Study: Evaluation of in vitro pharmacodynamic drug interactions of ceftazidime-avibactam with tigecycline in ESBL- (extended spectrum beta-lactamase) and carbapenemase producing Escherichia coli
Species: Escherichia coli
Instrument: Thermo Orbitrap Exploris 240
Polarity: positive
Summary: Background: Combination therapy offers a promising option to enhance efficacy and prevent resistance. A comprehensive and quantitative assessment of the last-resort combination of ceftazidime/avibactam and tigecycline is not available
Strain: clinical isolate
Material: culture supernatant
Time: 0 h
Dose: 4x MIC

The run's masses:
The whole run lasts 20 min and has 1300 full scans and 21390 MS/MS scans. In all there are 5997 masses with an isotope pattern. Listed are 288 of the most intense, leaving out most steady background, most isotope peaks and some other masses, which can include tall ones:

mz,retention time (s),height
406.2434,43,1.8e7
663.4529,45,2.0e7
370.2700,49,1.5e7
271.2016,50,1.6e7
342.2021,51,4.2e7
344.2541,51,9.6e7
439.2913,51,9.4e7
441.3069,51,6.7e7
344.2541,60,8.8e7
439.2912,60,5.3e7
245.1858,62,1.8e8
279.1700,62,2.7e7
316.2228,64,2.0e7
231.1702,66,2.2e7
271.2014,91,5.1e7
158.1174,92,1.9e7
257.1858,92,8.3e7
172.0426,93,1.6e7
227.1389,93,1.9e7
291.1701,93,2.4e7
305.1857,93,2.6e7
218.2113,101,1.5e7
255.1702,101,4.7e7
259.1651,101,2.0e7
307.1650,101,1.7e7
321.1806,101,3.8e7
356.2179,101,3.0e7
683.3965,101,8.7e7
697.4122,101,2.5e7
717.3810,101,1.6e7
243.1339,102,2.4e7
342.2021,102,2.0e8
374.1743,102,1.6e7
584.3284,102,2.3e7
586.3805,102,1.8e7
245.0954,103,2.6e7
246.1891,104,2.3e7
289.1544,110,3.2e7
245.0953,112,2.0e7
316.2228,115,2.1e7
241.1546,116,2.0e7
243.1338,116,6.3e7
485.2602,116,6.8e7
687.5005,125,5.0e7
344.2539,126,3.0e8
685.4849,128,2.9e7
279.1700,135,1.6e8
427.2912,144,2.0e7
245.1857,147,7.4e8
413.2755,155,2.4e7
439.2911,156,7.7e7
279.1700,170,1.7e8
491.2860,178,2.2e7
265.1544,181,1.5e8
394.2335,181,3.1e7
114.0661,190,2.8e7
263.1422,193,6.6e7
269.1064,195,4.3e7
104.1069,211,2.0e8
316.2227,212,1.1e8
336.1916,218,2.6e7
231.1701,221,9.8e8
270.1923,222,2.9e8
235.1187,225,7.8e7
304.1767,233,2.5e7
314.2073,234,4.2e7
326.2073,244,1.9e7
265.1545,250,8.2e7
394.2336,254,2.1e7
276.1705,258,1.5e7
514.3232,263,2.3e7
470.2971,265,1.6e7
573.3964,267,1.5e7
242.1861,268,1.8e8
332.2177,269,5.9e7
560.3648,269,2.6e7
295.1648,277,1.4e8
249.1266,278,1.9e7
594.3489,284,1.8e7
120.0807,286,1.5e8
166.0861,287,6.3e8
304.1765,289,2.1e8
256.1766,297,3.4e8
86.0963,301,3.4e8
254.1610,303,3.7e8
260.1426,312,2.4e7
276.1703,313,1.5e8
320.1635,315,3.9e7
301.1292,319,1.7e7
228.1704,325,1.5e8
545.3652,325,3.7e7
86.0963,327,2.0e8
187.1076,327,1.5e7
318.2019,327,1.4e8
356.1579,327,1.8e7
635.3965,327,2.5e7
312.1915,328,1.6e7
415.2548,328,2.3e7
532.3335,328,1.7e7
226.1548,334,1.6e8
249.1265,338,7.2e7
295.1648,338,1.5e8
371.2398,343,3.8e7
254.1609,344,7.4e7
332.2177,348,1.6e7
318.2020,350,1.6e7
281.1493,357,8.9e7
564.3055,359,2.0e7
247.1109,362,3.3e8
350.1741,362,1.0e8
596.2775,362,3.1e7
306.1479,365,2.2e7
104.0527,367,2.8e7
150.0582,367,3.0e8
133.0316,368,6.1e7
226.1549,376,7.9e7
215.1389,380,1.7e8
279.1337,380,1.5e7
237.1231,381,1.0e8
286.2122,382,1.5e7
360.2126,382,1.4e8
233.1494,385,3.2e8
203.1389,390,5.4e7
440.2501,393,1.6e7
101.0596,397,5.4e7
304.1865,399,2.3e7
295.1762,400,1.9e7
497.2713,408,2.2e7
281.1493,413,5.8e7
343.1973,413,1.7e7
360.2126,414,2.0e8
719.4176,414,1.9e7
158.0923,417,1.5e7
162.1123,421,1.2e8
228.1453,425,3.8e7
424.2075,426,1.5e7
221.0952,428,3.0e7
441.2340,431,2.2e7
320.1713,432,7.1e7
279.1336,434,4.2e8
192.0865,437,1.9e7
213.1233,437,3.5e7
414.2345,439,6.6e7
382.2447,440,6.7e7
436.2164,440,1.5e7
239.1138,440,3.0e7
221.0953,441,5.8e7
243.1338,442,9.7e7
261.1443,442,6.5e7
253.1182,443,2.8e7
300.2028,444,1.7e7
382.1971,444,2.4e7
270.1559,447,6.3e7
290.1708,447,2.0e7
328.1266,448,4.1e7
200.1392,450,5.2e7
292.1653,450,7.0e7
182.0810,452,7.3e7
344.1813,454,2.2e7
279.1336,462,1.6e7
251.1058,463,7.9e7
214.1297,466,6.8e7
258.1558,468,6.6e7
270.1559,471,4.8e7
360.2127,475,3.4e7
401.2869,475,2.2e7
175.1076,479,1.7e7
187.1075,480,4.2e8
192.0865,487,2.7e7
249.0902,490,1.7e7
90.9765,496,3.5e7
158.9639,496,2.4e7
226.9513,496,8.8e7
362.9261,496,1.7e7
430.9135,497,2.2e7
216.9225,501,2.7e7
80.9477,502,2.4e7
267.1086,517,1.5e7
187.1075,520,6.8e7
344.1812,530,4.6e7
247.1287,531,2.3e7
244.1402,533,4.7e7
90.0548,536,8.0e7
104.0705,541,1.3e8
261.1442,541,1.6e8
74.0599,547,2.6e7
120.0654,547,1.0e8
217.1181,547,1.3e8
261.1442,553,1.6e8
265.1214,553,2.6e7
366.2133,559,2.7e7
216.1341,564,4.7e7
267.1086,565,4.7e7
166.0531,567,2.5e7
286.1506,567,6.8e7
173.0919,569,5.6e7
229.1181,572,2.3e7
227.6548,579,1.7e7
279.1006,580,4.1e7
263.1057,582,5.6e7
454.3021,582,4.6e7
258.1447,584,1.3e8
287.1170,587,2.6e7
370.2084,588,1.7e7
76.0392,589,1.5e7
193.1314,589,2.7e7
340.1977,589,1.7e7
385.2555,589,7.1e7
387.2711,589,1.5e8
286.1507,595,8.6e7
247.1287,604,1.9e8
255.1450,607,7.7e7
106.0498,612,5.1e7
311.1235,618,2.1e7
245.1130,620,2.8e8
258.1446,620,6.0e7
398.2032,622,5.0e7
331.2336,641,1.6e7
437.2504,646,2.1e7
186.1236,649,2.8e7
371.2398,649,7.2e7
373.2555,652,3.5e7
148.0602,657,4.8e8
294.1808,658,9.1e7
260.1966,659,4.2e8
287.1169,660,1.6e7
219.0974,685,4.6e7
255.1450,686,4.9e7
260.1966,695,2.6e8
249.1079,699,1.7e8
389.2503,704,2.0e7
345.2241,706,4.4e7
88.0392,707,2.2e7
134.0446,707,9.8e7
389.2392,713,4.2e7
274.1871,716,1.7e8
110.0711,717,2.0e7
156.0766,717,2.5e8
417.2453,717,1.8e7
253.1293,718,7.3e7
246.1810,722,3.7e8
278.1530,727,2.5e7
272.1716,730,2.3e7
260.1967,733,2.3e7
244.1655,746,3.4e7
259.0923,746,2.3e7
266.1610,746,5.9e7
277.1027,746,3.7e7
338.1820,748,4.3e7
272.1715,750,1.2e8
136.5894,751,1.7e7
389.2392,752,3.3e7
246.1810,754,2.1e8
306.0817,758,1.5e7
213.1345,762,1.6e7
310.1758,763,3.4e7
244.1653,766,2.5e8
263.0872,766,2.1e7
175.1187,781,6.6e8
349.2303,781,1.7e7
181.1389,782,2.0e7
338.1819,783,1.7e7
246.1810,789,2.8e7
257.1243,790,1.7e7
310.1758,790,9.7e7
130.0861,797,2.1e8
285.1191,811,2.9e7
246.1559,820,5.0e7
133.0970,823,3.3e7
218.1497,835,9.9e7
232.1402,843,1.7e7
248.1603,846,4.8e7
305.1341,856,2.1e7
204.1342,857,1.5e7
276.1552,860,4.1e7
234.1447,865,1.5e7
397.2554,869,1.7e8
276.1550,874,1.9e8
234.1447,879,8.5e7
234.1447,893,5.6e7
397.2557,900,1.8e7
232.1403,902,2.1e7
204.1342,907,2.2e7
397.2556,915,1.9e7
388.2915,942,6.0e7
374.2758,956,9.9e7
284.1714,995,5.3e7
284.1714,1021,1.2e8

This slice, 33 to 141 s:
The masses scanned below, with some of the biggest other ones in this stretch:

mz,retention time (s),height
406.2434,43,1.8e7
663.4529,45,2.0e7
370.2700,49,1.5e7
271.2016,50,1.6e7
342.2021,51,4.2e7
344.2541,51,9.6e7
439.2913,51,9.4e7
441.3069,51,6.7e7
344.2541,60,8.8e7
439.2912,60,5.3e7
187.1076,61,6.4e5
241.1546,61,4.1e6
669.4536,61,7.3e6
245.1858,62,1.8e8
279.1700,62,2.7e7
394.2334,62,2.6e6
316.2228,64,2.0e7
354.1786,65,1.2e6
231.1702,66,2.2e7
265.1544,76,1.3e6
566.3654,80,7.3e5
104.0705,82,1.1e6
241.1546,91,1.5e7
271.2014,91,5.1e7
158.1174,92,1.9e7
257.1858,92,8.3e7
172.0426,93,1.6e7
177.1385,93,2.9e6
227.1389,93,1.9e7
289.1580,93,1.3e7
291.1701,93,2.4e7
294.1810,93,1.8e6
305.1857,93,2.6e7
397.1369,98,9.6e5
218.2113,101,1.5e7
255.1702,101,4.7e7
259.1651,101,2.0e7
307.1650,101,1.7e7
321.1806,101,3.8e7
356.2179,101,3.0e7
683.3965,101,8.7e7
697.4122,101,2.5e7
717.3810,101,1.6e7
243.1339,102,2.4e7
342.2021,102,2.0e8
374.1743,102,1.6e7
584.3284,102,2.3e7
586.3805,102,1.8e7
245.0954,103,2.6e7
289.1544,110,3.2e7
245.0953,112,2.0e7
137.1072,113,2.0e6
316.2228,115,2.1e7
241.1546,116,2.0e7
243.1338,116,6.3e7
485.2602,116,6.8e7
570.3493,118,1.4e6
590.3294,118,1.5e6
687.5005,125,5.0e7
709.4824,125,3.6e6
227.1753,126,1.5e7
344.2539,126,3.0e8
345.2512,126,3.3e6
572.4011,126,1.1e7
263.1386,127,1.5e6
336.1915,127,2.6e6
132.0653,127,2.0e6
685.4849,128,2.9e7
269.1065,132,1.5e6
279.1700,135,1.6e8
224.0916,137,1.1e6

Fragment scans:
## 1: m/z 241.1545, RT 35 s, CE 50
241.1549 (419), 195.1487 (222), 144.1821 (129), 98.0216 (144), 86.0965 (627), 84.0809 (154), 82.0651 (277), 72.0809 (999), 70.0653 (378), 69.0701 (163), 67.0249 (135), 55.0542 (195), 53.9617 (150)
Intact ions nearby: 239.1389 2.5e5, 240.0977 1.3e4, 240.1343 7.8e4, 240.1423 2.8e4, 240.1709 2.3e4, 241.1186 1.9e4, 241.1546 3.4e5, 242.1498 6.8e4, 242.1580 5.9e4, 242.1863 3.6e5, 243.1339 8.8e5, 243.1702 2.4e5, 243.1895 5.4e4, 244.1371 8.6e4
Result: The ion is C12H21N2O3+. Class: Carboxylic acids and derivatives.
Assigned peaks: 241.1549 = C12H21N2O3+ (precursor); 195.1487 = C11H19N2O+ loss of CH2O2; 86.0965 = C5H12N+ loss of C7H9NO3; 84.0809 = C5H10N+ loss of C7H11NO3; 82.0651 = C5H8N+ loss of C7H13NO3; 72.0809 = C4H10N+ loss of C8H11NO3; 70.0653 = C4H8N+ loss of C8H13NO3; 69.0701 = C5H9+ loss of C7H12N2O3; 55.0542 = C4H7+ loss of C8H14N2O3

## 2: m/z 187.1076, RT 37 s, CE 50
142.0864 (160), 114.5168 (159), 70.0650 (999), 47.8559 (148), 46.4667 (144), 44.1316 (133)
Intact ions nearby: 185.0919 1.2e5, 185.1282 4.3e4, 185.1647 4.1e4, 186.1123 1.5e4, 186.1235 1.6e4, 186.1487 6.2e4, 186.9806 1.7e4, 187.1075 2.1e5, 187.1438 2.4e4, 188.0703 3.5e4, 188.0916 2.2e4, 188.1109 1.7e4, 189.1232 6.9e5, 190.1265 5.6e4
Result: Ion C8H15N2O3+, likely [M+H]+ of C8H14N2O3; structure open.
Assigned peaks: 142.0864 = C7H12NO2+ loss of CH3NO; 70.0650 = C4H8N+ loss of C4H7NO3

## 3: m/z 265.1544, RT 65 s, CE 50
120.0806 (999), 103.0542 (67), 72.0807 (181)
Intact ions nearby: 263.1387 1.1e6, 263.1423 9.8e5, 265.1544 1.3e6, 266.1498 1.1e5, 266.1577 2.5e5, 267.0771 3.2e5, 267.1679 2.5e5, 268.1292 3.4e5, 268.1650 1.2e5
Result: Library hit: Phenylalanylvaline; C14H20N2O3; [M+H]+; CC(C)C(NC(=O)C(N)Cc1ccccc1)C(=O)O. Alternative with the same formula: Valylphenylalanine (CC(C)C(N)C(=O)NC(Cc1ccccc1)C(=O)O).
Assigned peaks: 120.0806 = C8H10N+ loss of C6H11NO3; 103.0542 = C8H7+ loss of C6H14N2O3; 72.0807 = C4H10N+ loss of C10H11NO3

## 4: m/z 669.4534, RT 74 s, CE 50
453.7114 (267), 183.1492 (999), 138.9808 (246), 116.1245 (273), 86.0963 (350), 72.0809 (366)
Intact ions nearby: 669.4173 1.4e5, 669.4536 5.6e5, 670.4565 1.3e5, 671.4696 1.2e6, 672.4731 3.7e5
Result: Best ion formula, uncertain: C33H61N6O8+. This scan alone may not settle the call.
Assigned peaks: 183.1492 = C10H19N2O+; 86.0963 = C5H12N+; 72.0809 = C4H10N+

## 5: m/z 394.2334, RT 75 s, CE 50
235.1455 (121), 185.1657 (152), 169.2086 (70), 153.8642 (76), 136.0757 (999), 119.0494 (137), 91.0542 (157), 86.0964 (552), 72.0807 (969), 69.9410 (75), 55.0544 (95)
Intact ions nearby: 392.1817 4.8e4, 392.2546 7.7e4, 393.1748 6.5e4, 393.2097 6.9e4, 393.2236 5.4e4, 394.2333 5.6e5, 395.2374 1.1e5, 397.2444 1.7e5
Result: Tentatively Tyr-Val-Leu, CC(C)CC(NC(=O)C(NC(=O)C(N)Cc1ccc(O)cc1)C(C)C)C(=O)O or a related isomer (C20H31N3O5, [M+H]+).
Assigned peaks: 136.0757 = C8H10NO+; 119.0494 = C8H7O+; 91.0542 = C7H7+; 86.0964 = C5H12N+; 72.0807 = C4H10N+; 55.0544 = C4H7+
Candidates for C20H31N3O5 [M+H]+, with the chance of each: Tyr-Val-Leu, CC(C)CC(NC(=O)C(NC(=O)C(N)Cc1ccc(O)cc1)C(C)C)C(=O)O 0.25; Tyr-Val-Ile, CCC(C)C(NC(=O)C(NC(=O)C(N)Cc1ccc(O)cc1)C(C)C)C(=O)O 0.07; not listed 0.68

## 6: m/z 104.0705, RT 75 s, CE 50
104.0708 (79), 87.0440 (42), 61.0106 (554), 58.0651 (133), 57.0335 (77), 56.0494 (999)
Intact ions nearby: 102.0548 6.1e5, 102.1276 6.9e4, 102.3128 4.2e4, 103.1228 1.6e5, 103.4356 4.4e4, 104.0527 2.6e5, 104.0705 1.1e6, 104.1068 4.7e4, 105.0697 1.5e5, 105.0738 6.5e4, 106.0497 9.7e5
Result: Ion C4H10NO2+, likely [M+H]+ of C4H9NO2; structure open.
Assigned peaks: 104.0708 = C4H10NO2+ (precursor); 87.0440 = C4H7O2+ loss of NH3; 58.0651 = C3H8N+ loss of CH2O2; 57.0335 = C3H5O+ loss of CH5NO; 56.0494 = C3H6N+ loss of CH4O2
Candidates for C4H9NO2 [M+H]+, with the chance of each: (3-aminooxetan-3-yl)methanol, NC1(CO)COC1 0.11; not listed 0.89

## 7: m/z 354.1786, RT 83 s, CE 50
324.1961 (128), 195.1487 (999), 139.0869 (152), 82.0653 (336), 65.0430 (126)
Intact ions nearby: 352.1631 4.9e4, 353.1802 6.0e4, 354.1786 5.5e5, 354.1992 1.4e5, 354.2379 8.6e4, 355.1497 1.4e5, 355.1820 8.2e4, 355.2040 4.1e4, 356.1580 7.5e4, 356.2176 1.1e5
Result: Ion C15H29KN3O4+, likely [M+K]+ of C15H29N3O4; structure open. Another ion of the same compound would help confirm this.
Assigned peaks: 195.1487 = C11H19N2O+ loss of C4H10KNO3; 139.0869 = C7H11N2O+; 82.0653 = C5H8N+

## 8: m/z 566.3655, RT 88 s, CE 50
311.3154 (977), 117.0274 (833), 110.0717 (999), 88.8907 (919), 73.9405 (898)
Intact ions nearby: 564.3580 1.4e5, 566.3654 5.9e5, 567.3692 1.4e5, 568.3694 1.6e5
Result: Best ion formula, uncertain: C24H54NO13+. What was isolated is the M+2 isotope of that ion.

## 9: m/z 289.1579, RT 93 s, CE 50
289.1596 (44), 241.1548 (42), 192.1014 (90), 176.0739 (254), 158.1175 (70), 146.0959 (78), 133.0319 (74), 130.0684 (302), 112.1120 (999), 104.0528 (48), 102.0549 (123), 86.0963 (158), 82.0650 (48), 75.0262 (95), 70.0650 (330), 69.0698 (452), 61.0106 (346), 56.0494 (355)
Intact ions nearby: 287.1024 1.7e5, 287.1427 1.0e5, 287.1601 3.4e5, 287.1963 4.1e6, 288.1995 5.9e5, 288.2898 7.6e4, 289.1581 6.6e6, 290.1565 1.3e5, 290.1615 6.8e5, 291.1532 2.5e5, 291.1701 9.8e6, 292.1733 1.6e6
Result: Ion C13H25N2O3S+, likely [M+H]+ of C13H24N2O3S; structure open. Class: Carboxylic acids and derivatives.
Assigned peaks: 289.1596 = C13H25N2O3S+ (precursor); 241.1548 = C12H21N2O3+ loss of CH4S; 192.1014 = C11H14NO2+; 176.0739 = C7H14NO2S+ loss of C6H11NO; 158.1175 = C8H16NO2+ loss of C5H9NOS; 146.0959 = C10H12N+; 133.0319 = C5H9O2S+ loss of C8H16N2O; 130.0684 = C6H12NS+ loss of C7H13NO3; 112.1120 = C7H14N+ loss of C6H11NO3S; 104.0528 = C4H10NS+ loss of C9H15NO3; 102.0549 = C4H8NO2+ loss of C9H17NOS; 86.0963 = C5H12N+; 82.0650 = C5H8N+; 75.0262 = C3H7S+; 70.0650 = C4H8N+; 69.0698 = C5H9+; 61.0106 = C2H5S+; 56.0494 = C3H6N+

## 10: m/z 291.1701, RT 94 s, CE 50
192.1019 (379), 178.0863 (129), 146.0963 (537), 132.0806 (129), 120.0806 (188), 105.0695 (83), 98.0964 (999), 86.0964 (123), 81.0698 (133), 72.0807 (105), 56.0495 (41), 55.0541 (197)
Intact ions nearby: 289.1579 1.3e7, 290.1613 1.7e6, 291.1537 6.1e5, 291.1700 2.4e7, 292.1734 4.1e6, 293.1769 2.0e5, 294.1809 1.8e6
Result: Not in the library, but it fragments like Valylphenylalanine (CC(C)C(N)C(=O)NC(Cc1ccccc1)C(=O)O) offset by +26.0157 = +C2H2. Formula C16H22N2O3, [M+H]+. The formula is firmer than the structure.
Assigned peaks: 192.1019 = C11H14NO2+ loss of C5H9NO; 146.0963 = C10H12N+ loss of C6H11NO3; 120.0806 = C8H10N+ loss of C8H13NO3; 105.0695 = C8H9+ loss of C8H14N2O3; 98.0964 = C6H12N+ loss of C10H11NO3; 81.0698 = C6H9+; 72.0807 = C4H10N+; 55.0541 = C4H7+

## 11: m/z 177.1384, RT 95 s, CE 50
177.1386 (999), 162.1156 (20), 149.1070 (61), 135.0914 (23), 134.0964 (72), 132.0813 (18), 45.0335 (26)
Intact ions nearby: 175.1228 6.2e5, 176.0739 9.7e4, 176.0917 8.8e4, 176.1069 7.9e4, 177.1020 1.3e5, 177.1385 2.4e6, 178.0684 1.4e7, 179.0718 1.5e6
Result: The ion is C11H17N2+.
Assigned peaks: 177.1386 = C11H17N2+ (precursor); 162.1156 = C10H14N2+•; 149.1070 = C9H13N2+ loss of C2H4; 135.0914 = C8H11N2+ loss of C3H6; 134.0964 = C9H12N+ loss of C2H5N; 132.0813 = C9H10N+ loss of C2H7N

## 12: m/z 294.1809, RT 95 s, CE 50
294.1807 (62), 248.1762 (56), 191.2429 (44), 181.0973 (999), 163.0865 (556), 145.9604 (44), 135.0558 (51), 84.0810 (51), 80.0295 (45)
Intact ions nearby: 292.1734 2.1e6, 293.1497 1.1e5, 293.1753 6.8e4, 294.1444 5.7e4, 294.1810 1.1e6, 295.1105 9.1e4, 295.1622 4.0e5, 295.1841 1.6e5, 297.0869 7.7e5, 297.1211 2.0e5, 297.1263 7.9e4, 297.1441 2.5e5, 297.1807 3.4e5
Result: Ion C15H24N3O3+, likely [M+H]+ of C15H23N3O3; structure open. Class: Carboxylic acids and derivatives.
Assigned peaks: 294.1807 = C15H24N3O3+ (precursor); 248.1762 = C14H22N3O+ loss of CH2O2; 181.0973 = C9H13N2O2+ loss of C6H11NO; 163.0865 = C9H11N2O+ loss of C6H13NO2; 135.0558 = C7H7N2O+ loss of C8H17NO2; 84.0810 = C5H10N+

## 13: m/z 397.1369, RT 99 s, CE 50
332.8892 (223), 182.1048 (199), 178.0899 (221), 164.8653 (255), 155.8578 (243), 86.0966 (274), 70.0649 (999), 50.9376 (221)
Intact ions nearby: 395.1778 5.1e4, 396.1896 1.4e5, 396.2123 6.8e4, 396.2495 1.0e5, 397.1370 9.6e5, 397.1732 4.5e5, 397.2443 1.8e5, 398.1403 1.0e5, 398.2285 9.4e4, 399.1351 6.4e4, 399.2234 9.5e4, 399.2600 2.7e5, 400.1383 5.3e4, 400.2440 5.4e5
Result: Ion C16H26KN2O7+, likely [M+K]+ of C16H26N2O7; structure open. Class: Carboxylic acids and derivatives. Another ion of the same compound would help confirm this.
Assigned peaks: 182.1048 = C9H14N2O2+•; 86.0966 = C5H12N+; 70.0649 = C4H8N+

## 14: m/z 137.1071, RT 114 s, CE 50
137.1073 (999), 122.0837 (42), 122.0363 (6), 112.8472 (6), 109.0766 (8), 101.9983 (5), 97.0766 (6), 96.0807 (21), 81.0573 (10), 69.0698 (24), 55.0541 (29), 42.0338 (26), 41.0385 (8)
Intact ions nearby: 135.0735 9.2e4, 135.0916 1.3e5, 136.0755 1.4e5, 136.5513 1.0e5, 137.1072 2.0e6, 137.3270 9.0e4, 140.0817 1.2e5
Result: The ion is C8H13N2+. Class: Diazines.
Assigned peaks: 137.1073 = C8H13N2+ (precursor); 122.0837 = C7H10N2+•; 109.0766 = C6H9N2+ loss of C2H4; 97.0766 = C5H9N2+ loss of C3H4; 96.0807 = C6H10N+ loss of C2H3N; 69.0698 = C5H9+ loss of C3H4N2; 55.0541 = C4H7+ loss of C4H6N2; 42.0338 = C2H4N+ loss of C6H9N; 41.0385 = C3H5+ loss of C5H8N2

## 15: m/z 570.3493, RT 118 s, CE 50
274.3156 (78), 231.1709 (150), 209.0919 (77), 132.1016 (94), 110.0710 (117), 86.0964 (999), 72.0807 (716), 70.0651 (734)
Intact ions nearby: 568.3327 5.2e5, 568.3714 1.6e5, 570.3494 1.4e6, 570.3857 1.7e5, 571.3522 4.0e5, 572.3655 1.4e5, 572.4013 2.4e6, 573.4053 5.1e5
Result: Best ion formula, uncertain: C27H48N5O8+.
Assigned peaks: 231.1709 = C11H23N2O3+; 209.0919 = C10H13N2O3+; 132.1016 = C6H14NO2+; 110.0710 = C5H8N3+; 86.0964 = C5H12N+; 72.0807 = C4H10N+; 70.0651 = C4H8N+

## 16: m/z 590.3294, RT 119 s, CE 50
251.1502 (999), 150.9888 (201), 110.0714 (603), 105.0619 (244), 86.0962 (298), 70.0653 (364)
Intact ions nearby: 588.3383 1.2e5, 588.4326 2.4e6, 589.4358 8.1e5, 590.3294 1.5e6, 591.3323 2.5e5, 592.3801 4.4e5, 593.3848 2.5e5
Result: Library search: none. Formula: undetermined. Fragments with one fitting formula: 110.0714 C5H8N3+, 86.0962 C5H12N+, 70.0653 C4H8N+. Possible markers: 110.0714 (histidine immonium), 86.0962 (leucine or isoleucine immonium), 70.0653 (proline immonium).

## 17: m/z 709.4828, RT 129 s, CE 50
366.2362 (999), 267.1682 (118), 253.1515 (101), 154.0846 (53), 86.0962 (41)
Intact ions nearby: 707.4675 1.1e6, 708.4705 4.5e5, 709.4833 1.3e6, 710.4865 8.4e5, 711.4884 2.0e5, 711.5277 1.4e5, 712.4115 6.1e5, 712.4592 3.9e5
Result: Best ion formula, uncertain: C34H66N6NaO8+.
Assigned peaks: 366.2362 = C17H33N3NaO4+; 267.1682 = C12H24N2NaO3+; 253.1515 = C11H22N2NaO3+; 86.0962 = C5H12N+

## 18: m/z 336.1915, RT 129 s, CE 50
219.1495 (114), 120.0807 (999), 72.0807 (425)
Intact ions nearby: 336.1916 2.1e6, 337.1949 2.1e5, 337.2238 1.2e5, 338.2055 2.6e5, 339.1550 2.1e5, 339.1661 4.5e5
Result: Ion C17H26N3O4+, likely [M+H]+ of C17H25N3O4; structure open.
Assigned peaks: 219.1495 = C13H19N2O+ loss of C4H7NO3; 120.0807 = C8H10N+; 72.0807 = C4H10N+

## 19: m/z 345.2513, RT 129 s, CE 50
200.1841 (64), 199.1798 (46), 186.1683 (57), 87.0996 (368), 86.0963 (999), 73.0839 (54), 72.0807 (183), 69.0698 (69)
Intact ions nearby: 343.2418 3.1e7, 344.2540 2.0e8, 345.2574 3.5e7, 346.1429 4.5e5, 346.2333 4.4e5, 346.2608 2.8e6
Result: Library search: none. Formula: undetermined. Fragments with one fitting formula: 86.0963 C5H12N+, 72.0807 C4H10N+, 69.0698 C5H9+. Possible markers: 86.0963 (leucine or isoleucine immonium). The spectrum may be mixed.

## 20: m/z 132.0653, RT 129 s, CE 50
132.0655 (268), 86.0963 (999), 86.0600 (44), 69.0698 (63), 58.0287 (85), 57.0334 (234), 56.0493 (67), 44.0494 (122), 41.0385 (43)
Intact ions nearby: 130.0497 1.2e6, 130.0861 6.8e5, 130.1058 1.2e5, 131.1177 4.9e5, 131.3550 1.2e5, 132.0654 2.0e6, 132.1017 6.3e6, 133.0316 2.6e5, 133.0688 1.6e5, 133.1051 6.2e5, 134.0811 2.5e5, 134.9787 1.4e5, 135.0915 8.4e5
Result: The ion is C5H10NO3+. Some main peaks are unassigned, so the spectrum may be mixed. The spectrum may be mixed.

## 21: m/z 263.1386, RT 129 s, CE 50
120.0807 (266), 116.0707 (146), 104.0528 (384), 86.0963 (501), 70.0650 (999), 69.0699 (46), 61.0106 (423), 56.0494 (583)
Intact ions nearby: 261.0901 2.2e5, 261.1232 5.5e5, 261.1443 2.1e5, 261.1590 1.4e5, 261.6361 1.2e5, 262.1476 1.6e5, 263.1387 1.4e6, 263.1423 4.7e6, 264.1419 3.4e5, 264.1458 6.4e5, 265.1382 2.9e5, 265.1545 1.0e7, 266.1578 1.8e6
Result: Best ion formula, uncertain: C14H19N2O3+. Possibly formed in the source. The spectrum may be mixed.
Assigned peaks: 120.0807 = C8H10N+ loss of C6H9NO3; 116.0707 = C5H10NO2+ loss of C9H9NO; 86.0963 = C5H12N+ loss of C9H7NO3; 70.0650 = C4H8N+ loss of C10H11NO3; 69.0699 = C5H9+ loss of C9H10N2O3; 56.0494 = C3H6N+

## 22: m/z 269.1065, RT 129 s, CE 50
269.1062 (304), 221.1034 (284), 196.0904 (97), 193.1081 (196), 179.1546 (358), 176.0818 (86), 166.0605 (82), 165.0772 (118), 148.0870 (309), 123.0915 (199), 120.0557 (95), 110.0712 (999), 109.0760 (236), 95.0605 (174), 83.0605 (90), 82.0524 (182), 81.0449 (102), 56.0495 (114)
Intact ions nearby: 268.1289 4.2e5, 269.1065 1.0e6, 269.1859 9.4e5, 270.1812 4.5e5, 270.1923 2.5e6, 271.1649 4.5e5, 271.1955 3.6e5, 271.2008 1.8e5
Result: Best ion formula, uncertain: C11H17N4O2S+.
Assigned peaks: 269.1062 = C11H17N4O2S+ (precursor); 221.1034 = C10H13N4O2+ loss of CH4S; 196.0904 = C9H14N3S+ loss of C2H3NO2; 193.1081 = C9H13N4O+ loss of C2H4OS; 176.0818 = C9H10N3O+ loss of C2H7NOS; 166.0605 = C7H8N3O2+ loss of C4H9NS; 165.0772 = C7H9N4O+ loss of C4H8OS; 148.0870 = C8H10N3+ loss of C3H7NO2S; 123.0915 = C7H11N2+ loss of C4H6N2O2S; 120.0557 = C6H6N3+ loss of C5H11NO2S; 110.0712 = C5H8N3+ loss of C6H9NO2S; 109.0760 = C6H9N2+ loss of C5H8N2O2S; 95.0605 = C5H7N2+ loss of C6H10N2O2S; 83.0605 = C4H7N2+ loss of C7H10N2O2S; 81.0449 = C4H5N2+ loss of C7H12N2O2S; 56.0495 = C3H6N+

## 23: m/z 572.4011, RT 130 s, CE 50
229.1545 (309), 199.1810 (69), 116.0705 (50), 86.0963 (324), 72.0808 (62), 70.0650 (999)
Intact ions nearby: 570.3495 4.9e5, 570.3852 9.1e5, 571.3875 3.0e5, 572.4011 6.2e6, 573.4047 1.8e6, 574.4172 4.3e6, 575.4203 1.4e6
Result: Best ion formula, uncertain: C28H54N5O7+. This scan alone may not settle the call.
Assigned peaks: 229.1545 = C11H21N2O3+; 199.1810 = C11H23N2O+; 116.0705 = C5H10NO2+; 86.0963 = C5H12N+; 72.0808 = C4H10N+; 70.0650 = C4H8N+

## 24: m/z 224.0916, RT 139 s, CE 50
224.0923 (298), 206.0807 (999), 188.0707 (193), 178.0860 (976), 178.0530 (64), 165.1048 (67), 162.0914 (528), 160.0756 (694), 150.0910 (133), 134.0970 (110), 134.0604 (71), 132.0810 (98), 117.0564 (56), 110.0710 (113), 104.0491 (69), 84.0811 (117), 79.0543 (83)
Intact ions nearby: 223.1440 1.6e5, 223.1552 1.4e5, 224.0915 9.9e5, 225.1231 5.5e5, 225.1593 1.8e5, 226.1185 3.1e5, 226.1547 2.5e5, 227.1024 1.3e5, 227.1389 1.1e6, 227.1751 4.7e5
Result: Ion C11H14NO4+, likely [M+H]+ of C11H13NO4; structure open. Class: Pyridines and derivatives.
Assigned peaks: 224.0923 = C11H14NO4+ (precursor); 206.0807 = C11H12NO3+ loss of H2O; 188.0707 = C11H10NO2+ loss of 2 H2O; 178.0860 = C10H12NO2+ loss of CH2O2; 162.0914 = C10H12NO+ loss of CH2O3; 160.0756 = C10H10NO+ loss of CH2O2 + H2O; 150.0910 = C9H12NO+ loss of C2H2O3; 134.0970 = C9H12N+ loss of C2H2O4; 134.0604 = C8H8NO+ loss of C3H6O3; 132.0810 = C9H10N+ loss of C2H4O4; 104.0491 = C7H6N+ loss of C4H8O4; 84.0811 = C5H10N+ loss of C6H4O4; 79.0543 = C6H7+ loss of C5H7NO4

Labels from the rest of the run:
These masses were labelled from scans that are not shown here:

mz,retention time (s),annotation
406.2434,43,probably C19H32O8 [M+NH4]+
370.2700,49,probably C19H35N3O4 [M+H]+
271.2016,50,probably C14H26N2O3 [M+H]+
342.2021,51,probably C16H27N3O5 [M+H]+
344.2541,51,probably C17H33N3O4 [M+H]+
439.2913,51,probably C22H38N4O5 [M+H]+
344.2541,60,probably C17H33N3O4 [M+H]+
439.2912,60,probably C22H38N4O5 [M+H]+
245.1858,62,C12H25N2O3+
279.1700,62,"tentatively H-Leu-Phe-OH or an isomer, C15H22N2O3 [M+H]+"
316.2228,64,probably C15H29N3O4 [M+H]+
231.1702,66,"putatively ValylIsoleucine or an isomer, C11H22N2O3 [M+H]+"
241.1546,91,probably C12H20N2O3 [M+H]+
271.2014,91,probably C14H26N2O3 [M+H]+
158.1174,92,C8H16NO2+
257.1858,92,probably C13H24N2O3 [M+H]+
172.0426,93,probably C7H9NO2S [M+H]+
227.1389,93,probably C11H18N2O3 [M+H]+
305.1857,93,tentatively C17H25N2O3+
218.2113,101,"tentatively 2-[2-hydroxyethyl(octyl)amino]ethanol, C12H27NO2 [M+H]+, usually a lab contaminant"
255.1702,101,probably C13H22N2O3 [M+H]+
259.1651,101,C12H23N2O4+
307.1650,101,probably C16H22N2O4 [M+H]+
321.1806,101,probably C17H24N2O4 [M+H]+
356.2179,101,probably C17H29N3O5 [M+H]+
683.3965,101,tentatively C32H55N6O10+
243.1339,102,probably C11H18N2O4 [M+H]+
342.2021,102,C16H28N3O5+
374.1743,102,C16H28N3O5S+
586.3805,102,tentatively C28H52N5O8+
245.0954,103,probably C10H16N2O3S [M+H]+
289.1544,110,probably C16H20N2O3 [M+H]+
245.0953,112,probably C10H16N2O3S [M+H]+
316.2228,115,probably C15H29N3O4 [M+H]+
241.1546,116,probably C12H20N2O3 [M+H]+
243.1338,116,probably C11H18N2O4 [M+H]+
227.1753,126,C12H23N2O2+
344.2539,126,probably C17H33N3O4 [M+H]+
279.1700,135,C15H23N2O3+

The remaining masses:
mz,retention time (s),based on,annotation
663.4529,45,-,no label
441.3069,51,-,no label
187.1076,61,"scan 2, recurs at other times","probably C8H14N2O3 [M+H]+ (perhaps background, or a peak's tail)"
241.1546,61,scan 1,C12H21N2O3+
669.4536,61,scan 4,tentatively C33H61N6O8+
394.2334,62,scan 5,"tentatively Tyr-Val-Leu or an isomer, C20H31N3O5 [M+H]+"
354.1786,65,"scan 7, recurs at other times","probably C15H29N3O4 [M+K]+ (perhaps background, or a peak's tail)"
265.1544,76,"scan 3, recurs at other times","putatively Phenylalanylvaline or an isomer, C14H20N2O3 [M+H]+ (perhaps background, or a peak's tail)"
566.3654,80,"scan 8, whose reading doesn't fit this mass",no label
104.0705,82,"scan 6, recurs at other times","probably C4H9NO2 [M+H]+ (perhaps background, or a peak's tail)"
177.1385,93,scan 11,C11H17N2+
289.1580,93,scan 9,probably C13H24N2O3S [M+H]+
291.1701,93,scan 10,probably C16H22N2O3 [M+H]+
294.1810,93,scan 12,probably C15H23N3O3 [M+H]+
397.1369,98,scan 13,probably C16H26N2O7 [M+K]+
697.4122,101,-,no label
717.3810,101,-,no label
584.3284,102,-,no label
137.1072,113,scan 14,C8H13N2+
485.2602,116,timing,probably [2M+H]+ of the molecule that gives 243.1338 (C11H18N2O4)
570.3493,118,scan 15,tentatively C27H48N5O8+
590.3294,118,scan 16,no label
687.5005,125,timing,probably [2M+H]+ of the molecule that gives 344.2539 (C17H33N3O4)
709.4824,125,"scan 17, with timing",probably [2M+Na]+ of the molecule that gives 344.2539 (C17H33N3O4)
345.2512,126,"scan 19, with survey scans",probably an isotope peak of 344.2539
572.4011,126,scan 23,tentatively C28H54N5O7+
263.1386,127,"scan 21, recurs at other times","tentatively C14H19N2O3+ (the spectrum may be mixed) (perhaps background, or a peak's tail)"
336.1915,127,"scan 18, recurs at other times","probably C17H25N3O4 [M+H]+ (perhaps background, or a peak's tail)"
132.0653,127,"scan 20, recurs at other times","probably C5H10NO3+ (the spectrum may be mixed) (perhaps background, or a peak's tail)"
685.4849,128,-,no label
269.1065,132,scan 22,tentatively C11H17N4O2S+
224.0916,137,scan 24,probably C11H13NO4 [M+H]+

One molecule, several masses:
- At 116 s, 2 masses probably come from one molecule, C11H18N2O4: 243.1338 [M+H]+ and 485.2602 [2M+H]+.
- At 126 s, 3 masses probably come from one molecule, C17H33N3O4: 344.2539 [M+H]+, 687.5005 [2M+H]+ and 709.4824 [2M+Na]+.